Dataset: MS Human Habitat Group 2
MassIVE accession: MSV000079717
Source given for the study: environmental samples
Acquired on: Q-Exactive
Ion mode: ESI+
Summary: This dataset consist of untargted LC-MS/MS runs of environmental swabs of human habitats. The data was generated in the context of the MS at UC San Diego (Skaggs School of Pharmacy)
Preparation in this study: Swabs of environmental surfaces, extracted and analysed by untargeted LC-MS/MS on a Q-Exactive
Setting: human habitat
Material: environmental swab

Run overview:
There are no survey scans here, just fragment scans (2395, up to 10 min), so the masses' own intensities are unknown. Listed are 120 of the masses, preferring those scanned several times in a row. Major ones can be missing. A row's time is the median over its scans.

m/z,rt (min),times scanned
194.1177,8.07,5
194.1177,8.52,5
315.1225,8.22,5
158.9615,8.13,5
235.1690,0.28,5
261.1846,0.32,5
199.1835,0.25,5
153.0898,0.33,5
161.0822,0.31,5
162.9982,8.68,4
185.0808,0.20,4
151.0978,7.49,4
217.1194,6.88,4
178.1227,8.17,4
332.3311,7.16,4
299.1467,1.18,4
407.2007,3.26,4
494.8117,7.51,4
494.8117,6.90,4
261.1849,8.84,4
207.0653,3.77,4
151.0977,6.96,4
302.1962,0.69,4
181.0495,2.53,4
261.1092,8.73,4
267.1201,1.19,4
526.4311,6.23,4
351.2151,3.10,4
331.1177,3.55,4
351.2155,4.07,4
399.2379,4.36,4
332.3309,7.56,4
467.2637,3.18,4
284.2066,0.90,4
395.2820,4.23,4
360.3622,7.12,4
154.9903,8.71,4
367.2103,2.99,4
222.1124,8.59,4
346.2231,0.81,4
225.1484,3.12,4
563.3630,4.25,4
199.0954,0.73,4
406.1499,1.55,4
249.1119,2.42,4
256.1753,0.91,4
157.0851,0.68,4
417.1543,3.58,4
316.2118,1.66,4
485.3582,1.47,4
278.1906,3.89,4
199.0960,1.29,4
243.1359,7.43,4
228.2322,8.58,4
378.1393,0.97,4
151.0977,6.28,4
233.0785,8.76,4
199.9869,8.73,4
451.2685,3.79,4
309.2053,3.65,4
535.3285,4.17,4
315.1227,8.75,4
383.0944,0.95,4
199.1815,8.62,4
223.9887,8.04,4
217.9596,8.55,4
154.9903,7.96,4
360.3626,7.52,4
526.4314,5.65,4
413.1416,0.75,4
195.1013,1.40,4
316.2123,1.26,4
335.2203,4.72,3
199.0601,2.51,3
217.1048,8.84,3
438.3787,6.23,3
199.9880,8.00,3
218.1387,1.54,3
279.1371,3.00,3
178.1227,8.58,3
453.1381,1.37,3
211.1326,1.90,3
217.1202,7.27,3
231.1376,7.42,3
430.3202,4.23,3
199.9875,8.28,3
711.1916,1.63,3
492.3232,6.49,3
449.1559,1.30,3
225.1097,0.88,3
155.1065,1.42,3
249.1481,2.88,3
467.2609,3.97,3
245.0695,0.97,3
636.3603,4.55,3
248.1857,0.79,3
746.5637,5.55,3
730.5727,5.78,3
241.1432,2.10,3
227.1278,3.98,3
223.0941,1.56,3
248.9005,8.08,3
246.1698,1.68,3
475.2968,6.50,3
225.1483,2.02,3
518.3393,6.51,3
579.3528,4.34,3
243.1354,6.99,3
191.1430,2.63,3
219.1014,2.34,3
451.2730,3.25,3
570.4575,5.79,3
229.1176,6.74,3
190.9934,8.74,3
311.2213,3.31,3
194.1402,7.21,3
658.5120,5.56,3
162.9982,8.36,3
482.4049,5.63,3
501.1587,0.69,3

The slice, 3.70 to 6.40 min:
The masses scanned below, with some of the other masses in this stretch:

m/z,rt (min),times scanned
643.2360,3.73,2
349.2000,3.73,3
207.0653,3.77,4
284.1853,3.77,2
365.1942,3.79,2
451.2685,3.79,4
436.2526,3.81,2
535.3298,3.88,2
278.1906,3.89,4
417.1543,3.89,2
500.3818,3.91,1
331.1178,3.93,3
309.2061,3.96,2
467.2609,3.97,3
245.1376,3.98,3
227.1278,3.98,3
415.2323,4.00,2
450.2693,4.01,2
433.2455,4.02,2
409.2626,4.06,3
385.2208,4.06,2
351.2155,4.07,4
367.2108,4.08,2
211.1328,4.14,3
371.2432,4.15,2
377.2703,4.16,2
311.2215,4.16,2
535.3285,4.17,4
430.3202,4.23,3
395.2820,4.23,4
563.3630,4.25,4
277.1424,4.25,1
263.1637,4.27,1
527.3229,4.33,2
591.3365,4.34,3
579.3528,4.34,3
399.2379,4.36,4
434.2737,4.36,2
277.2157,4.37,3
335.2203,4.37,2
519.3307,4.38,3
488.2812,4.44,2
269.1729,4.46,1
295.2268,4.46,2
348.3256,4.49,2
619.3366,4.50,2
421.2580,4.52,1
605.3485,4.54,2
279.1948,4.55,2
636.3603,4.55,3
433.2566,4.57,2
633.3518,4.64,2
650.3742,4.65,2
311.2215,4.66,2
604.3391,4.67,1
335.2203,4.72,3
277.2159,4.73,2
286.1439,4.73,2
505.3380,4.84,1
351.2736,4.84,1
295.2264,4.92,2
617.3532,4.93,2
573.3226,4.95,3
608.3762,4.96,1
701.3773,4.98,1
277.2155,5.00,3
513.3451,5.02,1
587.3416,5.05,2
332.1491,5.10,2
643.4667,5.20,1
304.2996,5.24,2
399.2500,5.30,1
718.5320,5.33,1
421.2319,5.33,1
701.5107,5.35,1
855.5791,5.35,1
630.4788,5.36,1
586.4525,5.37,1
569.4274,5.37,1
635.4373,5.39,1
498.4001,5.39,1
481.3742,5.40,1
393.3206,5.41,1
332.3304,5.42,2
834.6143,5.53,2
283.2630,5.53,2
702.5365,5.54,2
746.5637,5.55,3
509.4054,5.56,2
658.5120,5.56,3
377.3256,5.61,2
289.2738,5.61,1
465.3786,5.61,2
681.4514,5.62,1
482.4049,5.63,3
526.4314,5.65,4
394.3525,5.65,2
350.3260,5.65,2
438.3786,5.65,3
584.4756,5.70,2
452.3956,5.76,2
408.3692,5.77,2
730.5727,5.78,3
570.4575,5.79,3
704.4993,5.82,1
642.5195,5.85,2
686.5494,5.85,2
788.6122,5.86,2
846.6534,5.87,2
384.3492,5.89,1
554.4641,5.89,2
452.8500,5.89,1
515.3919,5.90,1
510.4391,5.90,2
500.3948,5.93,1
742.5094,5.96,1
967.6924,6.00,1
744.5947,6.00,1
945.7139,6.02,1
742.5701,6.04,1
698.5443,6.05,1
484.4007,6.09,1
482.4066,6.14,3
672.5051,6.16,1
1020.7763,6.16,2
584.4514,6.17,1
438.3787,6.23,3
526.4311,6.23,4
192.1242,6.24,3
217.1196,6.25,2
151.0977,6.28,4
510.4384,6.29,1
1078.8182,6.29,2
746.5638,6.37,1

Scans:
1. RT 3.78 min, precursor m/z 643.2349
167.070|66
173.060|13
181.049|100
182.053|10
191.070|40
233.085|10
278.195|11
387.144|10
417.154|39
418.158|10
Likely formula C33H38O13 ([M+H]+, ion C33H39O13+). (p = 0.89). Likely class: Furanoid lignans.
Annotated peaks: m/z 417.154 C22H25O8+; m/z 387.144 C21H23O7+; m/z 191.070 C11H11O3+; m/z 181.049 C9H9O4+; m/z 173.060 C11H9O2+; m/z 167.070 C9H11O3+

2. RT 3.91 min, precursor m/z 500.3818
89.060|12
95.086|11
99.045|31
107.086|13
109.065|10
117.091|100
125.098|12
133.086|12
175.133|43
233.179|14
[M+NH4]+ of C24H50O9; a weak lead is PPG (8), CC(O)COC(C)COC(C)COC(C)COC(C)COC(C)COC(C)COC(C)CO or something close to it. (p = 0.57).
Structure candidates for C24H50O9 [M+NH4]+, most likely first: PPG (8), CC(O)COC(C)COC(C)COC(C)COC(C)COC(C)COC(C)COC(C)CO: 0.22; CC(O)COC(C)COC(C)COC(C)COCC(C)OCC(C)OCC(C)OCC(C)O: 0.04; OCCCOCCCOCCCOCCCOCCCOCCCOCCCOCCCO: 0.03; none of these: 0.71
Annotated peaks: m/z 175.133 C9H19O3+; m/z 133.086 C6H13O3+; m/z 117.091 C6H13O2+; m/z 109.065 C7H9O+; m/z 107.086 C8H11+; m/z 99.045 C5H7O2+; m/z 95.086 C7H11+; m/z 89.060 C4H9O2+

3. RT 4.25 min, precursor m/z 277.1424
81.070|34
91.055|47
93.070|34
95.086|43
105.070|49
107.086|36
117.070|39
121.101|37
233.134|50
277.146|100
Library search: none. No confident formula. Fragments with one fitting formula: 117.070 C9H9+, 107.086 C8H11+, 105.070 C8H9+, 95.086 C7H11+, 93.070 C7H9+, 91.055 C7H7+, 81.070 C6H9+.

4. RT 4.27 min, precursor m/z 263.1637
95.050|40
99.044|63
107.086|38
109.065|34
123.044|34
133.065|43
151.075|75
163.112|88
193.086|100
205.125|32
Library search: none. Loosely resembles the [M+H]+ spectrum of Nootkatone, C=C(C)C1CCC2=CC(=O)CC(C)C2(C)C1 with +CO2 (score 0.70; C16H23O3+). Tentative formulas, best first: C16H23O3+ 0.70. If C16H23O3+: assigned ions: 193.086 C11H13O3+, 163.112 C11H15O+, 151.075 C9H11O2+, 133.065 C9H9O+, 123.044 C7H7O2+, 109.065 C7H9O+, 107.086 C8H11+, 99.044 C5H7O2+, 95.050 C6H7O+.

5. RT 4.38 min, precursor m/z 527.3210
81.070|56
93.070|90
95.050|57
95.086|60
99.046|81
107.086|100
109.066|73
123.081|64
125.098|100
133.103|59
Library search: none. No confident formula. Fragments with one fitting formula: 107.086 C8H11+, 95.086 C7H11+, 95.050 C6H7O+, 93.070 C7H9+, 81.070 C6H9+.

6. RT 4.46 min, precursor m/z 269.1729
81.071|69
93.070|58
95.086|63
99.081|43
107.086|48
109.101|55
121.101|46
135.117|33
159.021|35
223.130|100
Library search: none. No confident formula. Precursor loses C2H6O to 223.130. Fragments with one fitting formula: 135.117 C10H15+, 99.081 C6H11O+.

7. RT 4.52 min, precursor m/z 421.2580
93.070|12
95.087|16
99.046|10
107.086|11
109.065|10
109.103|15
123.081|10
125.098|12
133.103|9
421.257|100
Composition C24H37O6+; not identified further. A better scan would help confirm this.

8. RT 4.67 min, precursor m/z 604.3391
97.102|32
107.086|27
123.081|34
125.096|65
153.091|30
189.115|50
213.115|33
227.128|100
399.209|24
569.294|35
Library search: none. No confident formula. Fragments with one fitting formula: 107.086 C8H11+, 97.102 C7H13+.

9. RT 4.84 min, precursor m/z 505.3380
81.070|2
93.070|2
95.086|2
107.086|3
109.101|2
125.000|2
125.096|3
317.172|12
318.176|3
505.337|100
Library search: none. No confident formula. Fragments with one fitting formula: 109.101 C8H13+, 107.086 C8H11+, 95.086 C7H11+, 93.070 C7H9+, 81.070 C6H9+.

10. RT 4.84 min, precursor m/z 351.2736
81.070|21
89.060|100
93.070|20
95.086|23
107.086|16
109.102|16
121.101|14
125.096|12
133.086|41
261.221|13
Tentative composition C18H39O6+. Another ion of the same compound would help confirm this. (p = 0.78).
Annotated peaks: m/z 261.221 C18H29O+; m/z 133.086 C6H13O3+; m/z 109.102 C8H13+; m/z 107.086 C8H11+; m/z 95.086 C7H11+; m/z 93.070 C7H9+; m/z 89.060 C4H9O2+; m/z 81.070 C6H9+

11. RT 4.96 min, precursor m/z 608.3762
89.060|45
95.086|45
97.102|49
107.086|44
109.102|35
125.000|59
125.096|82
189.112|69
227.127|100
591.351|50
Composition C26H59NO12P+; not identified further. (p = 0.94). Likely class: Organic phosphoric acids and derivatives. A better scan would help confirm this.
Annotated peaks: m/z 591.351 C26H56O12P+ (loss of NH3); m/z 227.127 C12H19O4+; m/z 189.112 C9H17O4+; m/z 125.000 C2H6O4P+; m/z 109.102 C8H13+; m/z 107.086 C8H11+; m/z 97.102 C7H13+; m/z 95.086 C7H11+; m/z 89.060 C4H9O2+

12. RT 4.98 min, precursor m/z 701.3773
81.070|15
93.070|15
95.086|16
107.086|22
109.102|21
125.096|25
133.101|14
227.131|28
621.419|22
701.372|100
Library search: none. No confident formula. Fragments with one fitting formula: 133.101 C10H13+, 109.102 C8H13+, 107.086 C8H11+, 95.086 C7H11+, 93.070 C7H9+, 81.070 C6H9+.

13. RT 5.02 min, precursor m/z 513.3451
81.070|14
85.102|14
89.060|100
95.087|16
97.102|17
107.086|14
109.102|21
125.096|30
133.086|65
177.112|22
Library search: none. No confident formula. Fragments with one fitting formula: 133.086 C6H13O3+, 109.102 C8H13+, 107.086 C8H11+, 97.102 C7H13+, 89.060 C4H9O2+, 85.102 C6H13+, 81.070 C6H9+.

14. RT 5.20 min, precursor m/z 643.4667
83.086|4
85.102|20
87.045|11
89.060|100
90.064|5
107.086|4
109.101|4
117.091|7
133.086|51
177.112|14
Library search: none. No confident formula. Fragments with one fitting formula: 133.086 C6H13O3+, 117.091 C6H13O2+, 89.060 C4H9O2+, 87.045 C4H7O2+, 85.102 C6H13+.

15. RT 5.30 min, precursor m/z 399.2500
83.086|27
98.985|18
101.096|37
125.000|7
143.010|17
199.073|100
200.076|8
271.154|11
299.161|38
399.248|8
Level 3: C18H39O7P | [M+H]+ | Tri(butoxyethyl)phosphate or isomer | CCCCOCCOP(=O)(OCCOCCCC)OCCOCCCC.
Annotated peaks: m/z 399.248 C18H40O7P+ (precursor); m/z 299.161 C12H28O6P+; m/z 199.073 C6H16O5P+; m/z 143.010 C2H8O5P+; m/z 125.000 C2H6O4P+; m/z 101.096 C6H13O+; m/z 98.985 H4O4P+; m/z 83.086 C6H11+

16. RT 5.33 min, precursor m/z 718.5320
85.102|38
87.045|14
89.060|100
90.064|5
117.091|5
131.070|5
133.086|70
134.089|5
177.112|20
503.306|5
Likely formula C35H72O13 ([M+NH4]+, ion C35H76NO13+). (p = 0.96). Likely class: Organooxygen compounds.
Structure candidates for C35H72O13 [M+NH4]+, most likely first: CCCCCCCCCCCOCCOCCOCCOCCOCCOCCOCCOCCOCCOCCOCCOCCO: 0.48; none of these: 0.52
Annotated peaks: m/z 503.306 C22H47O12+; m/z 177.112 C8H17O4+; m/z 133.086 C6H13O3+; m/z 131.070 C6H11O3+; m/z 117.091 C6H13O2+; m/z 89.060 C4H9O2+; m/z 87.045 C4H7O2+; m/z 85.102 C6H13+

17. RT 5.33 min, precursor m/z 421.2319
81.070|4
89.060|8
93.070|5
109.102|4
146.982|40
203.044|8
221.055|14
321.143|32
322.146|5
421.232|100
Comes out with scan 15, and the two masses fit one molecule, C18H39O7P, as [M+H]+ there and [M+Na]+ here. So this ion is probably C18H39NaO7P+.
Annotated peaks: m/z 421.232 C18H39NaO7P+ (precursor); m/z 321.143 C12H27NaO6P+; m/z 221.055 C6H15NaO5P+; m/z 203.044 C6H13NaO4P+; m/z 146.982 C2H5NaO4P+; m/z 109.102 C8H13+; m/z 93.070 C7H9+; m/z 89.060 C4H9O2+; m/z 81.070 C6H9+

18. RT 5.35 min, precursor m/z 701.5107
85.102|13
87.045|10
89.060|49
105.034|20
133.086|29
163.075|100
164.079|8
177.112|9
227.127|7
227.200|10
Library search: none. Tentative formulas, best first: C39H74O8P+ 0.74. If right, neutral C39H73O8P, [M+H]+. If C39H74O8P+: assigned ions: 227.200 C14H27O2+, 227.127 C12H19O4+, 163.075 C10H11O2+, 105.034 C7H5O+, 87.045 C4H7O2+, 85.102 C6H13+.

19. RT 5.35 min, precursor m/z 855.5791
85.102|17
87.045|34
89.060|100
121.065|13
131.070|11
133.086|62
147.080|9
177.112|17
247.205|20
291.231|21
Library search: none. No confident formula. Fragments with one fitting formula: 133.086 C6H13O3+, 131.070 C6H11O3+, 121.065 C8H9O+, 89.060 C4H9O2+, 87.045 C4H7O2+, 85.102 C6H13+.

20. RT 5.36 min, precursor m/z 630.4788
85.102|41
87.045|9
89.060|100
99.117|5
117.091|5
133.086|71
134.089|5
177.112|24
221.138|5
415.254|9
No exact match. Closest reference: Polidocanol, CCCCCCCCCCCCOCCOCCOCCOCCOCCOCCOCCOCCOCCO ([M+NH4]+ 600.4681), shifted by +30.0106 (+CH2O). Likely C31H64O11, observed as [M+NH4]+. The formula is firmer than the structure.
Annotated peaks: m/z 415.254 C18H39O10+; m/z 221.138 C10H21O5+; m/z 177.112 C8H17O4+; m/z 133.086 C6H13O3+; m/z 117.091 C6H13O2+; m/z 99.117 C7H15+; m/z 89.060 C4H9O2+; m/z 87.045 C4H7O2+; m/z 85.102 C6H13+

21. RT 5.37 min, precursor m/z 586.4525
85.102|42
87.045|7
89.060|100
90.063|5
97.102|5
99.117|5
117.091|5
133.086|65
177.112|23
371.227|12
[M+NH4]+ of C29H60O10; a weak lead is CCCCCCCCCCCOCCOCCOCCOCCOCCOCCOCCOCCOCCO or something close to it. (p = 0.59). Likely class: Organooxygen compounds.
Annotated peaks: m/z 371.227 C16H35O9+; m/z 177.112 C8H17O4+; m/z 133.086 C6H13O3+; m/z 117.091 C6H13O2+; m/z 99.117 C7H15+; m/z 97.102 C7H13+; m/z 89.060 C4H9O2+; m/z 87.045 C4H7O2+; m/z 85.102 C6H13+

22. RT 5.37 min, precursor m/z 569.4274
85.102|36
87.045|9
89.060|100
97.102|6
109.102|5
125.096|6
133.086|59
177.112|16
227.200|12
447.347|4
Elutes with scan 21, and the two masses fit one molecule, C29H60O10, as [M+NH4]+ there and [M+H]+ here. The ion is then C29H61O10+.
Structure candidates for C29H60O10 [M+H]+, most likely first: CCCCCCCCCCCOCCOCCOCCOCCOCCOCCOCCOCCOCCO: 0.52; none of these: 0.48
Annotated peaks: m/z 227.200 C14H27O2+; m/z 177.112 C8H17O4+; m/z 133.086 C6H13O3+; m/z 109.102 C8H13+; m/z 97.102 C7H13+; m/z 89.060 C4H9O2+; m/z 87.045 C4H7O2+; m/z 85.102 C6H13+

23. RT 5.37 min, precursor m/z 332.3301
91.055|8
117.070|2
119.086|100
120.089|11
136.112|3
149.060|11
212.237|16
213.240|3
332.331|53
[M]+ of C23H42N; probably dodecyl-[(4-ethylphenyl)methyl]-dimethylazanium, CCCCCCCCCCCC[N+](C)(C)Cc1ccc(CC)cc1 or a near isomer. (p = 0.72).
Annotated peaks: m/z 332.331 C23H42N+ (precursor); m/z 212.237 C14H30N+; m/z 119.086 C9H11+; m/z 91.055 C7H7+

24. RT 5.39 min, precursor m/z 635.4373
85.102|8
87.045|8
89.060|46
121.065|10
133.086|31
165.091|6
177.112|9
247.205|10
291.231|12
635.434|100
Tentative composition C33H63O11+. Another ion of the same compound would help confirm this. (p = 0.74).
Annotated peaks: m/z 635.434 C33H63O11+ (precursor); m/z 291.231 C19H31O2+; m/z 247.205 C17H27O+; m/z 177.112 C8H17O4+; m/z 165.091 C10H13O2+; m/z 133.086 C6H13O3+; m/z 121.065 C8H9O+; m/z 89.060 C4H9O2+; m/z 87.045 C4H7O2+; m/z 85.102 C6H13+

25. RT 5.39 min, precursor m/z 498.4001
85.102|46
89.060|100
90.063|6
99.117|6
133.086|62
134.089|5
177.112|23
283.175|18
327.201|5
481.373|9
[M+NH4]+ of C25H52O8; a weak lead is CCCCCCCCCCCOCCOCCOCCOCCOCCOCCOCCO or something close to it. (p = 0.55).
Annotated peaks: m/z 481.373 C25H53O8+ (loss of NH3); m/z 327.201 C14H31O8+; m/z 283.175 C12H27O7+; m/z 177.112 C8H17O4+; m/z 133.086 C6H13O3+; m/z 99.117 C7H15+; m/z 89.060 C4H9O2+; m/z 85.102 C6H13+

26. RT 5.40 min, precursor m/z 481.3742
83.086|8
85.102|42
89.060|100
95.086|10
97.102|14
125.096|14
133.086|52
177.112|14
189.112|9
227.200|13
Comes out with scan 25, and the two masses fit one molecule, C25H52O8, as [M+NH4]+ there and [M+H]+ here. So this ion is probably C25H53O8+.
Annotated peaks: m/z 227.200 C14H27O2+; m/z 189.112 C9H17O4+; m/z 177.112 C8H17O4+; m/z 133.086 C6H13O3+; m/z 97.102 C7H13+; m/z 95.086 C7H11+; m/z 89.060 C4H9O2+; m/z 85.102 C6H13+; m/z 83.086 C6H11+

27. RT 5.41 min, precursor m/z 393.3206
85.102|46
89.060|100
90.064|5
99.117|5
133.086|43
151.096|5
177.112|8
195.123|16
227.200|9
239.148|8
Likely formula C21H44O6 ([M+H]+, ion C21H45O6+). (p = 0.75).
Structure candidates for C21H44O6 [M+H]+, most likely first: 2-[2-[2-[2-(2-undecoxyethoxy)ethoxy]ethoxy]ethoxy]ethanol, CCCCCCCCCCCOCCOCCOCCOCCOCCO: 0.34; CCCCCCC(C)CCCOCCOCCOCCOCCOCCO: 0.05; CCCCCCCC(C)CCOCCOCCOCCOCCOCCO: 0.04; none of these: 0.57
Annotated peaks: m/z 239.148 C10H23O6+; m/z 195.123 C8H19O5+; m/z 151.096 C6H15O4+; m/z 99.117 C7H15+; m/z 85.102 C6H13+

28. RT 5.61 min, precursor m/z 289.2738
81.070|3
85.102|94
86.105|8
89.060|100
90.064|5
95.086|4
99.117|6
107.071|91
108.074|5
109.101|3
Likely formula C17H36O3 ([M+H]+, ion C17H37O3+). (p = 1.00).
Structure candidates for C17H36O3 [M+H]+, most likely first: 2-(2-tridecoxyethoxy)ethanol, CCCCCCCCCCCCCOCCOCCO: 0.10; none of these: 0.90
Annotated peaks: m/z 107.071 C4H11O3+; m/z 99.117 C7H15+; m/z 95.086 C7H11+; m/z 85.102 C6H13+

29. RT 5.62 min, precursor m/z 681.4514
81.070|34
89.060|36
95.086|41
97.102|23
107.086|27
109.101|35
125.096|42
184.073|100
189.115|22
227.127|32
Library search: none. No confident formula. Fragments with one fitting formula: 109.101 C8H13+, 107.086 C8H11+, 97.102 C7H13+, 95.086 C7H11+, 89.060 C4H9O2+, 81.070 C6H9+.

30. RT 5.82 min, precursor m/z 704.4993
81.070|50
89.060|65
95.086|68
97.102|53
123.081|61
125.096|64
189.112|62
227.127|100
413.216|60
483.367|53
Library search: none. No confident formula. Fragments with one fitting formula: 97.102 C7H13+, 95.086 C7H11+, 89.060 C4H9O2+, 81.070 C6H9+.

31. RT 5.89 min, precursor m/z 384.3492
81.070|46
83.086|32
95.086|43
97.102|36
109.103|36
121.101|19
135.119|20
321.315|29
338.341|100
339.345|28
Likely formula C23H45NO3 ([M+H]+, ion C23H46NO3+). (p = 0.95).
Annotated peaks: m/z 338.341 C22H44NO+ (loss of CH2O2); m/z 321.315 C22H41O+ (loss of CH5NO2); m/z 97.102 C7H13+; m/z 95.086 C7H11+; m/z 83.086 C6H11+; m/z 81.070 C6H9+

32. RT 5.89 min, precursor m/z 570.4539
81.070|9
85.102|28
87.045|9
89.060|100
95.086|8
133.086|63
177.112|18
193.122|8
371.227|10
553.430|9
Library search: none. No confident formula. Fragments with one fitting formula: 133.086 C6H13O3+, 95.086 C7H11+, 89.060 C4H9O2+, 87.045 C4H7O2+, 85.102 C6H13+, 81.070 C6H9+.

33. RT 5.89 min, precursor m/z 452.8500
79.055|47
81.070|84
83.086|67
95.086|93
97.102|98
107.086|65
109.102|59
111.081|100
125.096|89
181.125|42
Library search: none. No confident formula. Fragments with one fitting formula: 111.081 C7H11O+, 109.102 C8H13+, 107.086 C8H11+, 97.102 C7H13+, 95.086 C7H11+, 83.086 C6H11+, 81.070 C6H9+, 79.055 C6H7+.

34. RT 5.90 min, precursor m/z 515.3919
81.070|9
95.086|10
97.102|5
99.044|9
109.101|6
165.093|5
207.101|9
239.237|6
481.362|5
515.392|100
Likely formula C27H56O7 ([M+Na]+, ion C27H56NaO7+). (p = 0.91). Likely class: Organooxygen compounds. Another ion of the same compound would help confirm this.
Annotated peaks: m/z 515.392 C27H56NaO7+ (precursor); m/z 239.237 C16H31O+; m/z 109.101 C8H13+; m/z 99.044 C5H7O2+; m/z 97.102 C7H13+; m/z 95.086 C7H11+; m/z 81.070 C6H9+

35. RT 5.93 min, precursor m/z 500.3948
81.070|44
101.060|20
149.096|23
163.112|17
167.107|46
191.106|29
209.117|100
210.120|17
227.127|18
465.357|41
Composition C28H54NO6+; not identified further. (p = 1.00).
Annotated peaks: m/z 465.357 C28H49O5+ (loss of H2O + NH3); m/z 227.127 C12H19O4+; m/z 209.117 C12H17O3+; m/z 191.106 C12H15O2+; m/z 167.107 C10H15O2+; m/z 163.112 C11H15O+; m/z 101.060 C5H9O2+; m/z 81.070 C6H9+

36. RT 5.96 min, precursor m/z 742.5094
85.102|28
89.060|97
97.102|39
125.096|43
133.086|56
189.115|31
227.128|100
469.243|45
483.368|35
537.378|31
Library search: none. Tentative formulas, best first: C40H72NO11+ 0.75. If C40H72NO11+: assigned product ions: 537.378 C31H53O7+, 483.368 C28H51O6+, 469.243 C24H37O9+, 227.128 C12H19O4+, 97.102 C7H13+, 85.102 C6H13+.

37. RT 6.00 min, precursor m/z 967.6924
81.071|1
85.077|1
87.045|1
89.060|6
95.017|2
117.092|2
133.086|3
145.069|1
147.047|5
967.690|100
Tentative composition C49H100NaO16+. Another ion of the same compound would help confirm this.

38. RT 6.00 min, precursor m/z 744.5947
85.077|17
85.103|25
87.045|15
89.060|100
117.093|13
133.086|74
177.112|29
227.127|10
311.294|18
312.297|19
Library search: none. No confident formula. Fragments with one fitting formula: 133.086 C6H13O3+, 89.060 C4H9O2+, 87.045 C4H7O2+, 85.077 C4H9N2+.

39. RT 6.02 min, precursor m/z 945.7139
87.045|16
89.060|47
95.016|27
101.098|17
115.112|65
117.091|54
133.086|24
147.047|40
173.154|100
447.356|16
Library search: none. No confident formula. Fragments with one fitting formula: 173.154 C10H21O2+, 133.086 C6H13O3+, 117.091 C6H13O2+, 115.112 C7H15O+, 89.060 C4H9O2+.

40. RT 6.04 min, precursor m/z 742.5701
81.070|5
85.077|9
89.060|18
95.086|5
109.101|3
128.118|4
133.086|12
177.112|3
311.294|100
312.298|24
[M+NH4]+ of C38H76O12; a weak lead is CCCCCCCCCCCCCCCCCC(=O)OCCOCCOCCOCCOCCOCCOCCOCCOCCOCCO or something close to it. (p = 0.64). Likely class: Fatty Acyls.
Annotated peaks: m/z 311.294 C20H39O2+; m/z 133.086 C6H13O3+; m/z 95.086 C7H11+; m/z 89.060 C4H9O2+; m/z 81.070 C6H9+

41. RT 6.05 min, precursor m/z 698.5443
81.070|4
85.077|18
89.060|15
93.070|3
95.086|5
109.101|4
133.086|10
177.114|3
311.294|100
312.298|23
Likely formula C36H72O11 ([M+NH4]+, ion C36H76NO11+). (p = 0.90).
Structure candidates for C36H72O11 [M+NH4]+, most likely first: CCCCCCCCCCCCCCCCCC(=O)OCCOCCOCCOCCOCCOCCOCCOCCOCCO: 0.48; none of these: 0.52
Annotated peaks: m/z 311.294 C20H39O2+; m/z 133.086 C6H13O3+; m/z 109.101 C8H13+; m/z 95.086 C7H11+; m/z 89.060 C4H9O2+; m/z 81.070 C6H9+

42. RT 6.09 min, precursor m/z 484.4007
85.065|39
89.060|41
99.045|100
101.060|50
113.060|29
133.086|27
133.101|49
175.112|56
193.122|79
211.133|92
Likely formula C28H50O5 ([M+NH4]+, ion C28H54NO5+). (p = 0.93).
Annotated peaks: m/z 211.133 C12H19O3+; m/z 193.122 C12H17O2+; m/z 175.112 C12H15O+; m/z 133.101 C10H13+; m/z 113.060 C6H9O2+; m/z 101.060 C5H9O2+; m/z 99.045 C5H7O2+; m/z 85.065 C5H9O+

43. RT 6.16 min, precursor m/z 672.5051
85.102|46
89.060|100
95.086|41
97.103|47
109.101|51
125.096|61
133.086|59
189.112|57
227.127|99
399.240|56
Tentative composition C37H70NO9+.
Annotated peaks: m/z 227.127 C12H19O4+; m/z 189.112 C9H17O4+; m/z 109.101 C8H13+; m/z 95.086 C7H11+; m/z 85.102 C6H13+

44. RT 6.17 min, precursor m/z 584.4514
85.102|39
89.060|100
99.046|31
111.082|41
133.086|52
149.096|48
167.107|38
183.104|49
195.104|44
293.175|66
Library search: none. Tentative formulas, best first: C33H62NO7+ 0.46. Fragments with one fitting formula: 167.107 C10H15O2+, 133.086 C6H13O3+, 89.060 C4H9O2+, 85.102 C6H13+.

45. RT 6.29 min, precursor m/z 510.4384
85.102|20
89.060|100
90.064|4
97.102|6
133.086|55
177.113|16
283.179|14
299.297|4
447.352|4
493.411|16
Likely formula C27H56O7 ([M+NH4]+, ion C27H60NO7+). (p = 0.98). Likely class: Organooxygen compounds.
Structure candidates for C27H56O7 [M+NH4]+, most likely first: CCCCCCCCCCCCCCCOCCOCCOCCOCCOCCOCCO: 0.50; none of these: 0.50
Annotated peaks: m/z 493.411 C27H57O7+ (loss of NH3); m/z 97.102 C7H13+; m/z 85.102 C6H13+

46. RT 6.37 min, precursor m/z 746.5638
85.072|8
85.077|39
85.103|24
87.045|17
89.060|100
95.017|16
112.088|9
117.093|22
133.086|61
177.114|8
Tentative composition C37H80NO13+. (p = 0.59).
Structure candidates for C37H76O13 [M+NH4]+, most likely first: CCCCCCCCCCCCCOCCOCCOCCOCCOCCOCCOCCOCCOCCOCCOCCOCCO: 0.14; none of these: 0.86
Annotated peaks: m/z 133.086 C6H13O3+; m/z 89.060 C4H9O2+; m/z 87.045 C4H7O2+

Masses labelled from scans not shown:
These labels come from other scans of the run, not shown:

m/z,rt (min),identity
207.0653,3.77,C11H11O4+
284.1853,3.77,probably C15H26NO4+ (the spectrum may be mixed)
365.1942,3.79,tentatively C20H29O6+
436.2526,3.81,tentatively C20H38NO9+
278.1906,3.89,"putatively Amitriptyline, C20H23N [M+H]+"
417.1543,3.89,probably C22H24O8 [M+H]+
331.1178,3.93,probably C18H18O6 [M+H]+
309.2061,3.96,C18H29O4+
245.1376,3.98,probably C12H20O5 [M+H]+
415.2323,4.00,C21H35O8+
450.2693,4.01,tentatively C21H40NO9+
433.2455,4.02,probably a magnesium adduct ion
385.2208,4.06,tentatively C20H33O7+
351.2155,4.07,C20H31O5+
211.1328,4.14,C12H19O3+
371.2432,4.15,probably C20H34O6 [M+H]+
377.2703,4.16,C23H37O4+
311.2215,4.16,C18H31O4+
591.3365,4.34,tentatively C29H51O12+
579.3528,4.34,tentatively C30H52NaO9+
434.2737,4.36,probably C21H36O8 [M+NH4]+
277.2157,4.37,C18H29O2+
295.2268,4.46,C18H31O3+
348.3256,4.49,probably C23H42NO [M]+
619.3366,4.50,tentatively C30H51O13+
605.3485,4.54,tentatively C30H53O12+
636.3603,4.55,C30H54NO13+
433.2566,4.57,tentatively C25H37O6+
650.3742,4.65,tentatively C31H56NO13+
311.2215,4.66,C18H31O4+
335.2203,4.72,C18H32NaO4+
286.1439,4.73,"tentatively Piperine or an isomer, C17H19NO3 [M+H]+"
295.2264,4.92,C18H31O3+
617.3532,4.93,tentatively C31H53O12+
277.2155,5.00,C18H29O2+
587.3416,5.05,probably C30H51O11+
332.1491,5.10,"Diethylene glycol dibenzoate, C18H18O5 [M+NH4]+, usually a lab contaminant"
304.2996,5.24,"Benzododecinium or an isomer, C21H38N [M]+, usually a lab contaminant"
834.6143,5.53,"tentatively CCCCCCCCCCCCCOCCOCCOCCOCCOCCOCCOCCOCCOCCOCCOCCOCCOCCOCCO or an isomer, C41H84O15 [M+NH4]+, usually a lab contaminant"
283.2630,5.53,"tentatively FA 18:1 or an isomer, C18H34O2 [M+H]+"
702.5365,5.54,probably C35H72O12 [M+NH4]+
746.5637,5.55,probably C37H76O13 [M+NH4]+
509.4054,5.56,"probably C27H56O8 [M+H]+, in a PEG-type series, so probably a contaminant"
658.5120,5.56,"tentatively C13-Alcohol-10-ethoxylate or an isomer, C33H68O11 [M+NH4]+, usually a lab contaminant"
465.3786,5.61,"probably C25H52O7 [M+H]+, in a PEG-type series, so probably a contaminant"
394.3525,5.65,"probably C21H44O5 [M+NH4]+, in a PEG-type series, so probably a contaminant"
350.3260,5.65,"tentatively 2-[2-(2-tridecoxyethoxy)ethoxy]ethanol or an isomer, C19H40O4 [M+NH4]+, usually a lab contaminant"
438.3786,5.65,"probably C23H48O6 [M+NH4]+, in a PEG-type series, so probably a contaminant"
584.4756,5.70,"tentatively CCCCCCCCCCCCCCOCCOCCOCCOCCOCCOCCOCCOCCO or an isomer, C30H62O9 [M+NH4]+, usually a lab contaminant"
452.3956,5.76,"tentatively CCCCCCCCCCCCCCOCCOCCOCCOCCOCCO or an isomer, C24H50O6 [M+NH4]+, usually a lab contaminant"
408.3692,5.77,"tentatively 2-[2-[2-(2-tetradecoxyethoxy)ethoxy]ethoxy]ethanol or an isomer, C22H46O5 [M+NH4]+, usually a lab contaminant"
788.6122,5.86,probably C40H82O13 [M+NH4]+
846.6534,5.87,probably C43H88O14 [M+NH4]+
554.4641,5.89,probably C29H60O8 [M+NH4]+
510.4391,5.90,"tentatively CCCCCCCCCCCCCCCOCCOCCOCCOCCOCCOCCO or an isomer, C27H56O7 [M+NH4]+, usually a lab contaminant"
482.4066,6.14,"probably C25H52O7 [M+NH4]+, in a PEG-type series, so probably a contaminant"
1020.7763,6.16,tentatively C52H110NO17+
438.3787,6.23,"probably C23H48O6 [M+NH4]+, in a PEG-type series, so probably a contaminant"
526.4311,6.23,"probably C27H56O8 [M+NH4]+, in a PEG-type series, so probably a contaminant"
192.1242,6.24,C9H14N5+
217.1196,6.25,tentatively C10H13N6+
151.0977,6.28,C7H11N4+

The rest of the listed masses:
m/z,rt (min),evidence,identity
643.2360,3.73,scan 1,probably C33H38O13 [M+H]+
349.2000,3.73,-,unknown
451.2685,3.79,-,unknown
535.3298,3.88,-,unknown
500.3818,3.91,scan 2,"tentatively PPG (8) or an isomer, C24H50O9 [M+NH4]+, usually a lab contaminant"
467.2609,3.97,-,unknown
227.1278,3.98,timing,probably [M+H-H2O]+ of the molecule that gives 245.1376 (C12H20O5)
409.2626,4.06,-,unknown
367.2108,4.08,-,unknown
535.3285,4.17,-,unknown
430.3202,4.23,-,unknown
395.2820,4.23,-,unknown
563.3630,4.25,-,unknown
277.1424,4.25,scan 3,unknown
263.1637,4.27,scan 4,unknown
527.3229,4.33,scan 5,unknown
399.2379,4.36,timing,probably [M+H-H2O]+ of the molecule that gives 434.2737 (C21H36O8)
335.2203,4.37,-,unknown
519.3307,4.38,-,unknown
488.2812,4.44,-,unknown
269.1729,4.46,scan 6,unknown
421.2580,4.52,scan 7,probably C24H37O6+
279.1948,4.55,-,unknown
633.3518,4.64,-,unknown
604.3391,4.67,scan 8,unknown
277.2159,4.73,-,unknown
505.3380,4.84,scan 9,unknown
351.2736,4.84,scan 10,tentatively C18H39O6+
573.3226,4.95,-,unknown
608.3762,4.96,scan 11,probably C26H59NO12P+
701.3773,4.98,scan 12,unknown
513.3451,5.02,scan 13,unknown
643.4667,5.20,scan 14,unknown
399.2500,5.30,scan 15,"tentatively Tri(butoxyethyl)phosphate or an isomer, C18H39O7P [M+H]+, usually a lab contaminant"
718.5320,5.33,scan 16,"probably C35H72O13 [M+NH4]+, in a PEG-type series, so probably a contaminant"
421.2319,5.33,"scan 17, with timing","probably [M+Na]+ of the molecule that gives 399.2500 (tentatively Tri(butoxyethyl)phosphate or an isomer), usually a lab contaminant"
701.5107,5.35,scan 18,unknown
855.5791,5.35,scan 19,unknown
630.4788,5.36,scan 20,"probably C31H64O11 [M+NH4]+, in a PEG-type series, so probably a contaminant"
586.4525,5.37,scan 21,"tentatively CCCCCCCCCCCOCCOCCOCCOCCOCCOCCOCCOCCOCCO or an isomer, C29H60O10 [M+NH4]+, usually a lab contaminant"
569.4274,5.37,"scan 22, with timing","probably [M+H]+ of the molecule that gives 586.4525 (tentatively CCCCCCCCCCCOCCOCCOCCOCCOCCOCCOCCOCCOCCO or an isomer), usually a lab contaminant"
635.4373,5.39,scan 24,tentatively C33H63O11+
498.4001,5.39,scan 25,"tentatively CCCCCCCCCCCOCCOCCOCCOCCOCCOCCOCCO or an isomer, C25H52O8 [M+NH4]+, usually a lab contaminant"
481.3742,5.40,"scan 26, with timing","probably [M+H]+ of the molecule that gives 498.4001 (tentatively CCCCCCCCCCCOCCOCCOCCOCCOCCOCCOCCO or an isomer), usually a lab contaminant"
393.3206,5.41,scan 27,"probably C21H44O6 [M+H]+, in a PEG-type series, so probably a contaminant"
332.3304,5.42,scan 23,"likely dodecyl-[(4-ethylphenyl)methyl]-dimethylazanium or an isomer, C23H42N [M]+, usually a lab contaminant"
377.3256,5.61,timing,"probably [M+H]+ of the molecule that gives 394.3525 (C21H44O5), in a PEG-type series, so probably a contaminant"
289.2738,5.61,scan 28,"probably C17H36O3 [M+H]+, in a PEG-type series, so probably a contaminant"
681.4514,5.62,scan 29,unknown
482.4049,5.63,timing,"probably [M+NH4]+ of the molecule that gives 465.3786 (C25H52O7), in a PEG-type series, so probably a contaminant"
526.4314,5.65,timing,"probably [M+NH4]+ of the molecule that gives 509.4054 (C27H56O8), in a PEG-type series, so probably a contaminant"
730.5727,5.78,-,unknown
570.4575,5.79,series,"likely an ethoxylated polymer, in a series with steps of C2H4O"
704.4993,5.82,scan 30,unknown
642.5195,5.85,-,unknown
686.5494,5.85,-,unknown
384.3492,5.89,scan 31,probably C23H45NO3 [M+H]+
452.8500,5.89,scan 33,unknown
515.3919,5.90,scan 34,probably C27H56O7 [M+Na]+
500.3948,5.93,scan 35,C28H54NO6+
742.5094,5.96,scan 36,unknown
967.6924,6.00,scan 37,tentatively C49H100NaO16+
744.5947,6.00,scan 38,unknown
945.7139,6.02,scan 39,unknown
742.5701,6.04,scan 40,"tentatively CCCCCCCCCCCCCCCCCC(=O)OCCOCCOCCOCCOCCOCCOCCOCCOCCOCCO or an isomer, C38H76O12 [M+NH4]+, usually a lab contaminant"
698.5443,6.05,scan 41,probably C36H72O11 [M+NH4]+
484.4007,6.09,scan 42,probably C28H50O5 [M+NH4]+
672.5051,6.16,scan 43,tentatively C37H70NO9+
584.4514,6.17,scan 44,unknown
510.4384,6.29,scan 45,probably C27H56O7 [M+NH4]+
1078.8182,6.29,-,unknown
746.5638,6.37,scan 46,tentatively C37H80NO13+

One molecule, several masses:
- At 3.98 min, 2 masses probably come from one molecule, C12H20O5: 245.1376 [M+H]+ and 227.1278 [M+H-H2O]+.
- At 4.36 min, 2 masses probably come from one molecule, C21H36O8: 434.2737 [M+NH4]+ and 399.2379 [M+H-H2O]+.
- At 5.30 min, 2 masses probably come from one molecule, tentatively Tri(butoxyethyl)phosphate or an isomer (C18H39O7P), usually a lab contaminant: 399.2500 [M+H]+ and 421.2319 [M+Na]+.
- At 5.37 min, 2 masses probably come from one molecule, tentatively CCCCCCCCCCCOCCOCCOCCOCCOCCOCCOCCOCCOCCO or an isomer (C29H60O10), usually a lab contaminant: 586.4525 [M+NH4]+ and 569.4274 [M+H]+.
- At 5.39 min, 2 masses probably come from one molecule, tentatively CCCCCCCCCCCOCCOCCOCCOCCOCCOCCOCCO or an isomer (C25H52O8), usually a lab contaminant: 498.4001 [M+NH4]+ and 481.3742 [M+H]+.
- At 5.56 min, 2 masses probably come from one molecule, C27H56O8, in a PEG-type series, so probably a contaminant: 509.4054 [M+H]+ and 526.4314 [M+NH4]+.
- At 5.61 min, 2 masses probably come from one molecule, C25H52O7, in a PEG-type series, so probably a contaminant: 465.3786 [M+H]+ and 482.4049 [M+NH4]+.
- At 5.65 min, 2 masses probably come from one molecule, C21H44O5, in a PEG-type series, so probably a contaminant: 394.3525 [M+NH4]+ and 377.3256 [M+H]+.